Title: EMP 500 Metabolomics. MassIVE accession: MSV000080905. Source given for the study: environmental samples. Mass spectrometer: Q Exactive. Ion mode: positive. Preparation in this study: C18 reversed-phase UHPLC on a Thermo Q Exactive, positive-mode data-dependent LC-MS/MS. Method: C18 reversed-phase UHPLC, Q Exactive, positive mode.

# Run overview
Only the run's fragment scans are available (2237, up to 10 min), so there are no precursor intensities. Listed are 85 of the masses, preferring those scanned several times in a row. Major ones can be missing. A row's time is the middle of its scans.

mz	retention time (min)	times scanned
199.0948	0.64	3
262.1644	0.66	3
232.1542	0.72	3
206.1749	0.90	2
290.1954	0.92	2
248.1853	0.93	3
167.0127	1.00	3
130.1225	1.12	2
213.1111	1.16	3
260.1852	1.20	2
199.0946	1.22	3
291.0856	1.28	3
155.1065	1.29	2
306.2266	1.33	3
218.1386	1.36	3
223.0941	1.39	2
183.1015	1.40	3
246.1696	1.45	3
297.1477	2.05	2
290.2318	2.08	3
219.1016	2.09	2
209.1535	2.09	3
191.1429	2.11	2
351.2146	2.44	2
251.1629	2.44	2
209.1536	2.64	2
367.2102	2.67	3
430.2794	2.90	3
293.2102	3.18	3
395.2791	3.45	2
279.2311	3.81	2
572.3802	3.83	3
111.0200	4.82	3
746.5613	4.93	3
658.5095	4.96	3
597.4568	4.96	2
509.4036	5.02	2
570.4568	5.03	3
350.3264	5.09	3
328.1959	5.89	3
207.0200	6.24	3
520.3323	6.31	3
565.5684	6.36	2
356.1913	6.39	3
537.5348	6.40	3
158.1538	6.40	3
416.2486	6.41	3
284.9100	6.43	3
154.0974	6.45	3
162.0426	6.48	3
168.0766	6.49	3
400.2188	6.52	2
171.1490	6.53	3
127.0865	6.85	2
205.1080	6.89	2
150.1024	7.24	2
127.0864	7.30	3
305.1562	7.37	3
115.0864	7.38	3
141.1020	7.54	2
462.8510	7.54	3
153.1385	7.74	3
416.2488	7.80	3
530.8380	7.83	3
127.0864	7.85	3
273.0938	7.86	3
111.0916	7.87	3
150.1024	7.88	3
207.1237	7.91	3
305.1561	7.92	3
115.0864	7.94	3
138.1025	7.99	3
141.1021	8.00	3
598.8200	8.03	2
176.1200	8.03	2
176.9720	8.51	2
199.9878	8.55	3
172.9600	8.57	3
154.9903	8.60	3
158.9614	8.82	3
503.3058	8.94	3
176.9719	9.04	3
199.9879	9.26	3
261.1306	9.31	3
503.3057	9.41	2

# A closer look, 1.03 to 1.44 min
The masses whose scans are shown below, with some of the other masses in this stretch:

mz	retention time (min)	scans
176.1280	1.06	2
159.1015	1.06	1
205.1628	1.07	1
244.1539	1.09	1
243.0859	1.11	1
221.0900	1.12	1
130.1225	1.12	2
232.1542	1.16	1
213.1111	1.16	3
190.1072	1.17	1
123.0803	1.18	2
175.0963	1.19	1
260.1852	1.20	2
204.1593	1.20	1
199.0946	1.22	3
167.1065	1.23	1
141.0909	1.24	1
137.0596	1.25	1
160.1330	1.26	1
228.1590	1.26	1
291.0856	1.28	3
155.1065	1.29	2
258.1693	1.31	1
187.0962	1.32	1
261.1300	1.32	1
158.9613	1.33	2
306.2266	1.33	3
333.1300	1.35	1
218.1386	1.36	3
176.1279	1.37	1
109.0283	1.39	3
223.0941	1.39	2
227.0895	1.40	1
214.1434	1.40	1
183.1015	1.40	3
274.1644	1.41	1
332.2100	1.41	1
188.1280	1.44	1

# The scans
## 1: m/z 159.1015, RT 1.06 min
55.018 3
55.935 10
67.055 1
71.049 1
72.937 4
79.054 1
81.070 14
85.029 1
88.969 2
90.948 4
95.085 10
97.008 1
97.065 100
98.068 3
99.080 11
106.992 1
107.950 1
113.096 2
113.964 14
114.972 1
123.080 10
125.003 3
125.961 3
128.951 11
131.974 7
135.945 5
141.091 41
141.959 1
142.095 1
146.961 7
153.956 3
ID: Ion C8H15O3+, likely [M+H]+ of C8H14O3; structure open.
Peaks:
- 81.070 C6H9+ (loss of C2H6O3)
- 95.085 C7H11+ (loss of CH2O2 + H2O)
- 97.065 C6H9O+ (loss of C2H6O2)
- 99.080 C6H11O+ (loss of C2H4O2)
- 123.080 C8H11O+ (loss of 2 H2O)
- 141.091 C8H13O2+ (loss of H2O)

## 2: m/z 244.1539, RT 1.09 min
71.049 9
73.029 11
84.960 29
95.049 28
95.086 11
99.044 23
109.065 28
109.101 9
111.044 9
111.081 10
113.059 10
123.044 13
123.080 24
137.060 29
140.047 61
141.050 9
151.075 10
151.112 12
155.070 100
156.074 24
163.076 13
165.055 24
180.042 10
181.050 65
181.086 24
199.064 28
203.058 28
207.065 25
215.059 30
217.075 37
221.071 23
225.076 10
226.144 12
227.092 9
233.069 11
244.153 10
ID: Ion C12H22NO4+, likely [M+NH4]+ of C12H18O4; structure open.
Peaks:
- 71.049 C4H7O+ (loss of C8H15NO3)
- 73.029 C3H5O2+ (loss of C9H17NO2)
- 95.049 C6H7O+ (loss of C6H15NO3)
- 95.086 C7H11+ (loss of C5H11NO4)
- 99.044 C5H7O2+ (loss of C7H15NO2)
- 109.065 C7H9O+ (loss of C5H13NO3)
- 109.101 C8H13+ (loss of C4H9NO4)
- 111.044 C6H7O2+ (loss of C6H15NO2)
- 111.081 C7H11O+ (loss of C5H11NO3)
- 113.059 C6H9O2+ (loss of C6H13NO2)
- 123.044 C7H7O2+
- 123.080 C8H11O+ (loss of C4H11NO3)
- 140.047 C7H8O3+•
- 151.075 C9H11O2+
- 151.112 C10H15O+ (loss of C2H7NO3)
- 155.070 C8H11O3+ (loss of C4H11NO)
- 163.076 C10H11O2+
- 181.086 C10H13O3+
- 226.144 C12H20NO3+ (loss of H2O)
- 244.153 C12H22NO4+ precursor

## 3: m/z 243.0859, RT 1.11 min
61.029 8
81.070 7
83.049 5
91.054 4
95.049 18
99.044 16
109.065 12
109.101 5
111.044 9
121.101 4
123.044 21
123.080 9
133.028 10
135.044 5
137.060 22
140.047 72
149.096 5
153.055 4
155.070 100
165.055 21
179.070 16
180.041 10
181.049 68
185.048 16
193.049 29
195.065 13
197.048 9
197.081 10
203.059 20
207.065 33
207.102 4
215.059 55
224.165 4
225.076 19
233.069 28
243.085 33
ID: Ion C11H15O6+, likely [M+H]+ of C11H14O6; structure open. Class: Organooxygen compounds.
Peaks:
- 61.029 C2H5O2+ (loss of C9H10O4)
- 81.070 C6H9+ (loss of C5H6O6)
- 83.049 C5H7O+ (loss of C6H8O5)
- 91.054 C7H7+ (loss of C4H8O6)
- 95.049 C6H7O+ (loss of C5H8O5)
- 99.044 C5H7O2+ (loss of C6H8O4)
- 109.065 C7H9O+ (loss of C4H6O5)
- 109.101 C8H13+ (loss of C3H2O6)
- 111.044 C6H7O2+ (loss of C5H8O4)
- 121.101 C9H13+ (loss of C2H2O6)
- 123.044 C7H7O2+ (loss of C4H8O4)
- 123.080 C8H11O+ (loss of C3H4O5)
- 133.028 C8H5O2+
- 135.044 C8H7O2+ (loss of C3H8O4)
- 137.060 C8H9O2+ (loss of C3H6O4)
- 140.047 C7H8O3+•
- 153.055 C8H9O3+ (loss of C3H6O3)
- 155.070 C8H11O3+ (loss of C3H4O3)
- 165.055 C9H9O3+ (loss of C2H6O3)
- 179.070 C10H11O3+ (loss of CH2O2 + H2O)
- 180.041 C9H8O4+•
- 181.049 C9H9O4+ (loss of C2H6O2)
- 193.049 C10H9O4+
- 195.065 C10H11O4+ (loss of CH4O2)
- 197.081 C10H13O4+ (loss of CH2O2)
- 207.065 C11H11O4+ (loss of 2 H2O)
- 225.076 C11H13O5+ (loss of H2O)
- 243.085 C11H15O6+ precursor
Possible structures for C11H14O6 [M+H]+ (probability):
- 2,3-dihydroxy-1-(4-hydroxy-3,5-dimethoxyphenyl)propan-1-one, COc1cc(C(=O)C(O)CO)cc(OC)c1O (0.48)
- methyl 2-hydroxy-2-(4-hydroxy-3,5-dimethoxyphenyl)acetate, COC(=O)C(O)c1cc(OC)c(O)c(OC)c1 (0.04)
- something else (0.48)

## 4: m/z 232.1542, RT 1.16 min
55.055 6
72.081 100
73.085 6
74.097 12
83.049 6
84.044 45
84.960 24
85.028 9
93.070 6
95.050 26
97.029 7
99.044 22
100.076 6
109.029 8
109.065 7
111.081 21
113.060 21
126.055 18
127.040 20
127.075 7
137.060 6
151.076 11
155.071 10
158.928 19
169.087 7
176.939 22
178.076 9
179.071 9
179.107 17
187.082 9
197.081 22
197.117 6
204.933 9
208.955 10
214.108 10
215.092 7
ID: Composition C11H22NO4+; not identified further.
Peaks:
- 55.055 C4H7+ (loss of C7H15NO4)
- 72.081 C4H10N+ (loss of C7H12O4)
- 74.097 C4H12N+ (loss of C7H10O4)
- 83.049 C5H7O+ (loss of C6H15NO3)
- 84.044 C4H6NO+ (loss of C7H16O3)
- 85.028 C4H5O2+ (loss of C7H17NO2)
- 93.070 C7H9+
- 95.050 C6H7O+
- 97.029 C5H5O2+
- 99.044 C5H7O2+ (loss of C6H15NO2)
- 100.076 C5H10NO+ (loss of C6H12O3)
- 109.029 C6H5O2+
- 109.065 C7H9O+
- 111.081 C7H11O+ (loss of C4H11NO3)
- 113.060 C6H9O2+ (loss of C5H13NO2)
- 126.055 C6H8NO2+
- 127.040 C6H7O3+
- 127.075 C7H11O2+ (loss of C4H11NO2)
- 137.060 C8H9O2+
- 151.076 C9H11O2+
- 155.071 C8H11O3+
- 169.087 C9H13O3+
- 179.107 C11H15O2+ (loss of 2 H2O + NH3)
- 197.117 C11H17O3+ (loss of H2O + NH3)

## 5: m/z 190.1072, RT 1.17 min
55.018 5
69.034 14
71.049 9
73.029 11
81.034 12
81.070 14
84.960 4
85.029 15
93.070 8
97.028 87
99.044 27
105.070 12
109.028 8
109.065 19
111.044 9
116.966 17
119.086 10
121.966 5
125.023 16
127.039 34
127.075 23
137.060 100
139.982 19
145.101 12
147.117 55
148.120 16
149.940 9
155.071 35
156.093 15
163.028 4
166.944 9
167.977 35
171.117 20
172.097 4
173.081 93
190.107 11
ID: Composition C8H16NO4+; not identified further.
Peaks:
- 55.018 C3H3O+ (loss of C5H13NO3)
- 69.034 C4H5O+ (loss of C4H11NO3)
- 71.049 C4H7O+ (loss of C4H9NO3)
- 73.029 C3H5O2+ (loss of C5H11NO2)
- 81.034 C5H5O+
- 81.070 C6H9+ (loss of C2H7NO4)
- 85.029 C4H5O2+ (loss of C4H11NO2)
- 93.070 C7H9+
- 97.028 C5H5O2+
- 99.044 C5H7O2+ (loss of C3H9NO2)
- 109.028 C6H5O2+
- 109.065 C7H9O+
- 111.044 C6H7O2+
- 127.039 C6H7O3+
- 127.075 C7H11O2+ (loss of CH5NO2)
- 137.060 C8H9O2+ (loss of 2 H2O + NH3)
- 155.071 C8H11O3+ (loss of H2O + NH3)
- 172.097 C8H14NO3+ (loss of H2O)
- 173.081 C8H13O4+ (loss of NH3)
- 190.107 C8H16NO4+ precursor

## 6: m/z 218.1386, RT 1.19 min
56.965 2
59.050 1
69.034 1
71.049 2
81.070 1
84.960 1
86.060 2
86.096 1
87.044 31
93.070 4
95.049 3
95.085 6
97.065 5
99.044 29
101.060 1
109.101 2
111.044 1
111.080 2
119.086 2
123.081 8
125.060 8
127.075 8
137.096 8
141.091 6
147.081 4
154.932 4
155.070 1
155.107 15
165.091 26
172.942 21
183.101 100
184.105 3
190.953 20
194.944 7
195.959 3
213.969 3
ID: Ion C10H20NO4+, likely [M+NH4]+ of C10H16O4; structure open.
Peaks:
- 87.044 C4H7O2+ (loss of C6H13NO2)
- 93.070 C7H9+
- 95.085 C7H11+ (loss of C3H9NO4)
- 97.065 C6H9O+ (loss of C4H11NO3)
- 99.044 C5H7O2+ (loss of C5H13NO2)
- 123.081 C8H11O+
- 125.060 C7H9O2+
- 127.075 C7H11O2+ (loss of C3H9NO2)
- 137.096 C9H13O+
- 141.091 C8H13O2+ (loss of C2H7NO2)
- 155.107 C9H15O2+ (loss of CH5NO2)
- 165.091 C10H13O2+ (loss of 2 H2O + NH3)
- 183.101 C10H15O3+ (loss of H2O + NH3)
Possible structures for C10H16O4 [M+NH4]+ (probability):
- 6,9-dioxo-decanoic acid, CC(=O)CCC(=O)CCCCC(=O)O (0.17)
- something else (0.83)

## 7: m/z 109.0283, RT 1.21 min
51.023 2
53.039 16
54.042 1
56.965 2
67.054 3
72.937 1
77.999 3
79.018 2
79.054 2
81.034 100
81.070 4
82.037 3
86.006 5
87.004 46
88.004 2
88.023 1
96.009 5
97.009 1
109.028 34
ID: Composition C6H5O2+; not identified further.
Peaks:
- 53.039 C4H5+ (loss of C2O2)
- 81.034 C5H5O+ (loss of CO)
- 109.028 C6H5O2+ precursor
Possible structures (probability):
- 1,4-benzoquinone, O=C1C=CC(=O)C=C1 as [M+H]+ (0.27)
- 5-Hydroxymethyl-2-furancarboxaldehyde, O=Cc1ccc(CO)o1 as [M+H-H2O]+ (0.10)
- 1,2-Benzoquinone, O=C1C=CC=CC1=O as [M+H]+ (0.06)
- something else (0.57)

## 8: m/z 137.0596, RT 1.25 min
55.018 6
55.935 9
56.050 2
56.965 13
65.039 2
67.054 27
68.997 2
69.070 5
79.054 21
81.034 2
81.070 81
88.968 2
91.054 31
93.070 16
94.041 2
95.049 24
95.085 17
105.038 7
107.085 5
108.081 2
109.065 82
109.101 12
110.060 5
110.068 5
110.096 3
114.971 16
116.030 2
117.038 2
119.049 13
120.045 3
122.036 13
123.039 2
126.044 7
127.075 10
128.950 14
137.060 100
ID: Composition C8H9O2+; not identified further.
Peaks:
- 55.018 C3H3O+ (loss of C5H6O)
- 67.054 C5H7+ (loss of C3H2O2)
- 79.054 C6H7+ (loss of C2H2O2)
- 81.070 C6H9+ (loss of C2O2)
- 91.054 C7H7+ (loss of CH2O2)
- 93.070 C7H9+ (loss of CO2)
- 95.049 C6H7O+ (loss of C2H2O)
- 109.065 C7H9O+ (loss of CO)
- 119.049 C8H7O+ (loss of H2O)
- 122.036 C7H6O2+•
- 137.060 C8H9O2+ precursor

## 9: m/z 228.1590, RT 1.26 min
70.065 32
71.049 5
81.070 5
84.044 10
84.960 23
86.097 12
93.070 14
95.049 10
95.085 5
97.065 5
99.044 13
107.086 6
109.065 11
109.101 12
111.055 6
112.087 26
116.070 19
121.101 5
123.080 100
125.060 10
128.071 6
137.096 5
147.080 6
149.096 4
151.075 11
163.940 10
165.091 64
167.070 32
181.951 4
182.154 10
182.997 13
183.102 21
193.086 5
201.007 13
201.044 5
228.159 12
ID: Composition C12H22NO3+; not identified further.
Peaks:
- 71.049 C4H7O+ (loss of C8H15NO2)
- 81.070 C6H9+ (loss of C6H13NO3)
- 93.070 C7H9+ (loss of C5H13NO3)
- 95.049 C6H7O+ (loss of C6H15NO2)
- 95.085 C7H11+ (loss of C5H11NO3)
- 97.065 C6H9O+ (loss of C6H13NO2)
- 99.044 C5H7O2+ (loss of C7H15NO)
- 107.086 C8H11+ (loss of C4H11NO3)
- 109.065 C7H9O+ (loss of C5H13NO2)
- 109.101 C8H13+ (loss of C4H9NO3)
- 121.101 C9H13+ (loss of C3H9NO3)
- 123.080 C8H11O+ (loss of C4H11NO2)
- 125.060 C7H9O2+ (loss of C5H13NO)
- 137.096 C9H13O+ (loss of C3H9NO2)
- 147.080 C10H11O+
- 149.096 C10H13O+
- 151.075 C9H11O2+
- 165.091 C10H13O2+
- 182.154 C11H20NO+ (loss of CH2O2)
- 183.102 C10H15O3+ (loss of C2H7N)
- 228.159 C12H22NO3+ precursor

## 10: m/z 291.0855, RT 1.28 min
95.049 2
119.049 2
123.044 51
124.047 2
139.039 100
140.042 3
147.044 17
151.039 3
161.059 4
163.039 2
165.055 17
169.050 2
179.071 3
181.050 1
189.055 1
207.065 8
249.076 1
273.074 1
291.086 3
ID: Level 2: epicatechin | C15H14O6 | [M+H]+ | C1c2c(O)cc(O)cc2OC(c2ccc(O)c(O)c2)C1O Alternative with the same formula: 3`,4,4`,5,7-Pentahydroxyflavan (Oc1cc(O)c2c(c1)OC(c1ccc(O)c(O)c1)CC2O). (Flavonoids).
Peaks:
- 95.049 C6H7O+ (loss of C9H8O5)
- 119.049 C8H7O+ (loss of C7H8O5)
- 123.044 C7H7O2+ (loss of C8H8O4)
- 139.039 C7H7O3+ (loss of C8H8O3)
- 147.044 C9H7O2+ (loss of C6H8O4)
- 151.039 C8H7O3+ (loss of C7H8O3)
- 161.059 C10H9O2+ (loss of C5H6O4)
- 163.039 C9H7O3+ (loss of C6H8O3)
- 165.055 C9H9O3+ (loss of C6H6O3)
- 169.050 C8H9O4+ (loss of C7H6O2)
- 179.071 C10H11O3+ (loss of C5H4O3)
- 181.050 C9H9O4+ (loss of C6H6O2)
- 189.055 C11H9O3+ (loss of C4H6O3)
- 207.065 C11H11O4+ (loss of C4H4O2)
- 249.076 C13H13O5+ (loss of C2H2O)
- 291.086 C15H15O6+ precursor

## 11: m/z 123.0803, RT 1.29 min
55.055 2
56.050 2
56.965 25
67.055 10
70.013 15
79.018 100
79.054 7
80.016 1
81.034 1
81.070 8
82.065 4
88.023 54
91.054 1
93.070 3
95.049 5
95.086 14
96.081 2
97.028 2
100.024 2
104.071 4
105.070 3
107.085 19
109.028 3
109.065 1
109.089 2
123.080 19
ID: Ion C8H11O+, likely [M+H]+ of C8H10O; structure open.
Peaks:
- 67.055 C5H7+ (loss of C3H4O)
- 79.018 C5H3O+ (loss of C3H8)
- 79.054 C6H7+ (loss of C2H4O)
- 81.070 C6H9+ (loss of C2H2O)
- 95.049 C6H7O+ (loss of C2H4)
- 95.086 C7H11+ (loss of CO)
- 123.080 C8H11O+ precursor

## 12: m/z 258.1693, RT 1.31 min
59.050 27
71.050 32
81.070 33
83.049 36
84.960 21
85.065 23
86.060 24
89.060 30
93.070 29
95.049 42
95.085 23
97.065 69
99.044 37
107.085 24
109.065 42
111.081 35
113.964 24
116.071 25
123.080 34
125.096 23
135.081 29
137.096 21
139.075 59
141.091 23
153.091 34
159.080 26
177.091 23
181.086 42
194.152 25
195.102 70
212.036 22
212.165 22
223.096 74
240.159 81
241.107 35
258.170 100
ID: Composition C13H24NO4+; not identified further.
Peaks:
- 59.050 C3H7O+ (loss of C10H17NO3)
- 71.050 C4H7O+ (loss of C9H17NO3)
- 81.070 C6H9+ (loss of C7H15NO4)
- 83.049 C5H7O+ (loss of C8H17NO3)
- 85.065 C5H9O+ (loss of C8H15NO3)
- 89.060 C4H9O2+ (loss of C9H15NO2)
- 93.070 C7H9+ (loss of C6H15NO4)
- 95.049 C6H7O+ (loss of C7H17NO3)
- 95.085 C7H11+ (loss of C6H13NO4)
- 97.065 C6H9O+ (loss of C7H15NO3)
- 99.044 C5H7O2+ (loss of C8H17NO2)
- 107.085 C8H11+ (loss of C5H13NO4)
- 109.065 C7H9O+ (loss of C6H15NO3)
- 111.081 C7H11O+ (loss of C6H13NO3)
- 123.080 C8H11O+ (loss of C5H13NO3)
- 125.096 C8H13O+ (loss of C5H11NO3)
- 135.081 C9H11O+
- 137.096 C9H13O+ (loss of C4H11NO3)
- 139.075 C8H11O2+ (loss of C5H13NO2)
- 141.091 C8H13O2+ (loss of C5H11NO2)
- 153.091 C9H13O2+ (loss of C4H11NO2)
- 159.080 C11H11O+
- 177.091 C11H13O2+
- 181.086 C10H13O3+
- 195.102 C11H15O3+
- 212.165 C12H22NO2+ (loss of CH2O2)
- 240.159 C13H22NO3+ (loss of H2O)
- 258.170 C13H24NO4+ precursor

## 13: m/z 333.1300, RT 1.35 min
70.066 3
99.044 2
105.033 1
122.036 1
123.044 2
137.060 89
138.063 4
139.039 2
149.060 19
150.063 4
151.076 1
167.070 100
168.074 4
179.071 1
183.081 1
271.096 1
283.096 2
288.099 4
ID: Composition C18H21O6+; not identified further.
Peaks:
- 137.060 C8H9O2+ (loss of C10H12O4)
- 149.060 C9H9O2+ (loss of C9H12O4)
- 167.070 C9H11O3+ (loss of C9H10O3)

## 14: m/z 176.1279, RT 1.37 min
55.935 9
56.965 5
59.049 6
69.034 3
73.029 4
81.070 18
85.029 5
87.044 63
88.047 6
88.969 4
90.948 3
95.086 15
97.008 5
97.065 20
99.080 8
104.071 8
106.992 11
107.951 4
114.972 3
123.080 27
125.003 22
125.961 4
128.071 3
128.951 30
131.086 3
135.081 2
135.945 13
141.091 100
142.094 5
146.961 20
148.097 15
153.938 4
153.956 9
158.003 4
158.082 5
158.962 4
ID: Ion C8H18NO3+, likely [M+NH4]+ of C8H14O3; structure open.
Peaks:
- 59.049 C3H7O+ (loss of C5H11NO2)
- 73.029 C3H5O2+ (loss of C5H13NO)
- 81.070 C6H9+
- 85.029 C4H5O2+
- 87.044 C4H7O2+ (loss of C4H11NO)
- 95.086 C7H11+
- 97.065 C6H9O+
- 99.080 C6H11O+ (loss of C2H7NO2)
- 123.080 C8H11O+ (loss of 2 H2O + NH3)
- 141.091 C8H13O2+ (loss of H2O + NH3)

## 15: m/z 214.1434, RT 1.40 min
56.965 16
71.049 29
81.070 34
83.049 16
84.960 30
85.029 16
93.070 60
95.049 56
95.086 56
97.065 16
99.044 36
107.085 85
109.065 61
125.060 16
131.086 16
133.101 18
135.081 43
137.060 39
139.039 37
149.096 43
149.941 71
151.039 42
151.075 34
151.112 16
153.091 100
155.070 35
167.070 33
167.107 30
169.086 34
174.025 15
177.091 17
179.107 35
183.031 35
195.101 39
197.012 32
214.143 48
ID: Ion C11H20NO3+, likely [M+NH4]+ of C11H16O3; structure open.
Peaks:
- 71.049 C4H7O+ (loss of C7H13NO2)
- 81.070 C6H9+ (loss of C5H11NO3)
- 83.049 C5H7O+ (loss of C6H13NO2)
- 85.029 C4H5O2+ (loss of C7H15NO)
- 93.070 C7H9+ (loss of C4H11NO3)
- 95.049 C6H7O+ (loss of C5H13NO2)
- 95.086 C7H11+ (loss of C4H9NO3)
- 97.065 C6H9O+ (loss of C5H11NO2)
- 99.044 C5H7O2+ (loss of C6H13NO)
- 107.085 C8H11+ (loss of C3H9NO3)
- 109.065 C7H9O+ (loss of C4H11NO2)
- 125.060 C7H9O2+ (loss of C4H11NO)
- 131.086 C10H11+
- 133.101 C10H13+
- 135.081 C9H11O+
- 137.060 C8H9O2+
- 149.096 C10H13O+
- 151.075 C9H11O2+
- 151.112 C10H15O+ (loss of CH5NO2)
- 153.091 C9H13O2+ (loss of C2H7NO)
- 155.070 C8H11O3+ (loss of C3H9N)
- 167.107 C10H15O2+ (loss of CH5NO)
- 169.086 C9H13O3+ (loss of C2H7N)
- 179.107 C11H15O2+ (loss of H2O + NH3)
- 214.143 C11H20NO3+ precursor

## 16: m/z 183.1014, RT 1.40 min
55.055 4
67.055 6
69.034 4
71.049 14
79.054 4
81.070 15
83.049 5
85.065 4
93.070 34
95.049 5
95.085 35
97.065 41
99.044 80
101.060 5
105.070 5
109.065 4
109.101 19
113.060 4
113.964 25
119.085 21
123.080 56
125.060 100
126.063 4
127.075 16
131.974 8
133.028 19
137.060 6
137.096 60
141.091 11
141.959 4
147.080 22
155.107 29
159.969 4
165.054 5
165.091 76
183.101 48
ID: This mass peaks at the same time as that of scan 6, and together they fit one molecule, C10H16O4, as [M+NH4]+ there and [M+H-H2O]+ here. That would make the ion C10H15O3+.
Peaks:
- 55.055 C4H7+ (loss of C6H8O3)
- 67.055 C5H7+ (loss of C5H8O3)
- 71.049 C4H7O+ (loss of C6H8O2)
- 81.070 C6H9+ (loss of C4H6O3)
- 83.049 C5H7O+ (loss of C5H8O2)
- 93.070 C7H9+ (loss of C3H6O3)
- 95.049 C6H7O+ (loss of C4H8O2)
- 95.085 C7H11+ (loss of C3H4O3)
- 97.065 C6H9O+ (loss of C4H6O2)
- 99.044 C5H7O2+ (loss of C5H8O)
- 101.060 C5H9O2+ (loss of C5H6O)
- 105.070 C8H9+ (loss of C2H6O3)
- 109.101 C8H13+ (loss of C2H2O3)
- 113.060 C6H9O2+ (loss of C4H6O)
- 119.085 C9H11+ (loss of CH2O2 + H2O)
- 123.080 C8H11O+ (loss of C2H4O2)
- 125.060 C7H9O2+ (loss of C3H6O)
- 127.075 C7H11O2+ (loss of C3H4O)
- 137.060 C8H9O2+ (loss of C2H6O)
- 137.096 C9H13O+ (loss of CH2O2)
- 141.091 C8H13O2+ (loss of C2H2O)
- 147.080 C10H11O+ (loss of 2 H2O)
- 155.107 C9H15O2+ (loss of CO)
- 165.091 C10H13O2+ (loss of H2O)
- 183.101 C10H15O3+ precursor

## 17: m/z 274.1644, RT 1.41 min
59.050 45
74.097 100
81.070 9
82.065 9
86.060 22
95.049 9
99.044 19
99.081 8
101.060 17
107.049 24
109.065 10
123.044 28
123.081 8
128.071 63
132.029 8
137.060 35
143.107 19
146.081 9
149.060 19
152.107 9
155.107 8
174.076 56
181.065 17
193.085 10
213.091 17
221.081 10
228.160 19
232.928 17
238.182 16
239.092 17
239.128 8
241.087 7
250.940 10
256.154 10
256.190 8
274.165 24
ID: Composition C13H24NO5+; not identified further.
Peaks:
- 59.050 C3H7O+
- 74.097 C4H12N+
- 81.070 C6H9+ (loss of C7H15NO5)
- 82.065 C5H8N+ (loss of C8H16O5)
- 86.060 C4H8NO+ (loss of C9H16O4)
- 95.049 C6H7O+ (loss of C7H17NO4)
- 99.044 C5H7O2+ (loss of C8H17NO3)
- 99.081 C6H11O+ (loss of C7H13NO4)
- 101.060 C5H9O2+ (loss of C8H15NO3)
- 107.049 C7H7O+
- 109.065 C7H9O+ (loss of C6H15NO4)
- 123.044 C7H7O2+
- 123.081 C8H11O+ (loss of C5H13NO4)
- 128.071 C6H10NO2+ (loss of C7H14O3)
- 132.029 C4H6NO4+ (loss of C9H18O)
- 137.060 C8H9O2+
- 143.107 C8H15O2+ (loss of C5H9NO3)
- 146.081 C6H12NO3+ (loss of C7H12O2)
- 149.060 C9H9O2+
- 152.107 C9H14NO+ (loss of C4H10O4)
- 155.107 C9H15O2+ (loss of C4H9NO3)
- 174.076 C7H12NO4+ (loss of C6H12O)
- 193.085 C11H13O3+
- 228.160 C12H22NO3+ (loss of CH2O2)
- 239.128 C13H19O4+ (loss of H2O + NH3)
- 256.154 C13H22NO4+ (loss of H2O)
- 274.165 C13H24NO5+ precursor

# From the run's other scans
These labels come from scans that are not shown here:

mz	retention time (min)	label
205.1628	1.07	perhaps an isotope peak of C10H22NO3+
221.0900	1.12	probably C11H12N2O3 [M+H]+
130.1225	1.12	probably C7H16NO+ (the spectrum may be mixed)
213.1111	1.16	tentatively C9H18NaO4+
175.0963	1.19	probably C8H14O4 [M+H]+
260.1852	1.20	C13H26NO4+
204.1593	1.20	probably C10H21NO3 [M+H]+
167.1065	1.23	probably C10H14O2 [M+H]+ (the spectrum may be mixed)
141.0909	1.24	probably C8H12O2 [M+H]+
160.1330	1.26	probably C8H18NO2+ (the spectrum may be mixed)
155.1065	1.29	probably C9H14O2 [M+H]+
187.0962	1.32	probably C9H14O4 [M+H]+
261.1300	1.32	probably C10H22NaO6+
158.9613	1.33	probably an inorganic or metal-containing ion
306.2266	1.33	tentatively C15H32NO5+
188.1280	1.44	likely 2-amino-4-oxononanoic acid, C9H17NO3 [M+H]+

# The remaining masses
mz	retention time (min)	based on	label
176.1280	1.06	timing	probably [M+NH4]+ of the molecule that gives 159.1015 (C8H14O3)
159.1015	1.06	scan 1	probably C8H14O3 [M+H]+
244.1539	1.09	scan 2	probably C12H18O4 [M+NH4]+
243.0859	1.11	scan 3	probably C11H14O6 [M+H]+
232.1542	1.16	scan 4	C11H22NO4+
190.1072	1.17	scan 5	C8H16NO4+
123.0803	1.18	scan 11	probably C8H10O [M+H]+
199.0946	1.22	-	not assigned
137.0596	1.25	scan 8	C8H9O2+
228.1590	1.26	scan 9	C12H22NO3+
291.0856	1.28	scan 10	putatively epicatechin or an isomer, C15H14O6 [M+H]+
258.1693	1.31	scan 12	C13H24NO4+
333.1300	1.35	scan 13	C18H21O6+
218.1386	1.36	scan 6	probably C10H16O4 [M+NH4]+
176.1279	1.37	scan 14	probably C8H14O3 [M+NH4]+
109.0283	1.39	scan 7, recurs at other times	C6H5O2+ (perhaps background, or a peak's tail)
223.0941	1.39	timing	probably [M+Na]+ of the molecule that gives 218.1386 (C10H16O4)
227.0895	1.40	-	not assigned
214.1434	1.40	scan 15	probably C11H16O3 [M+NH4]+
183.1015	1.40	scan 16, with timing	probably [M+H-H2O]+ of the molecule that gives 218.1386 (C10H16O4)
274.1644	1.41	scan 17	C13H24NO5+
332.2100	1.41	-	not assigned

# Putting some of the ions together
- At 1.06 min, 2 masses probably come from one molecule, C8H14O3: 159.1015 [M+H]+ and 176.1280 [M+NH4]+.
- At 1.36 min, 3 masses probably come from one molecule, C10H16O4: 218.1386 [M+NH4]+, 223.0941 [M+Na]+ and 183.1015 [M+H-H2O]+.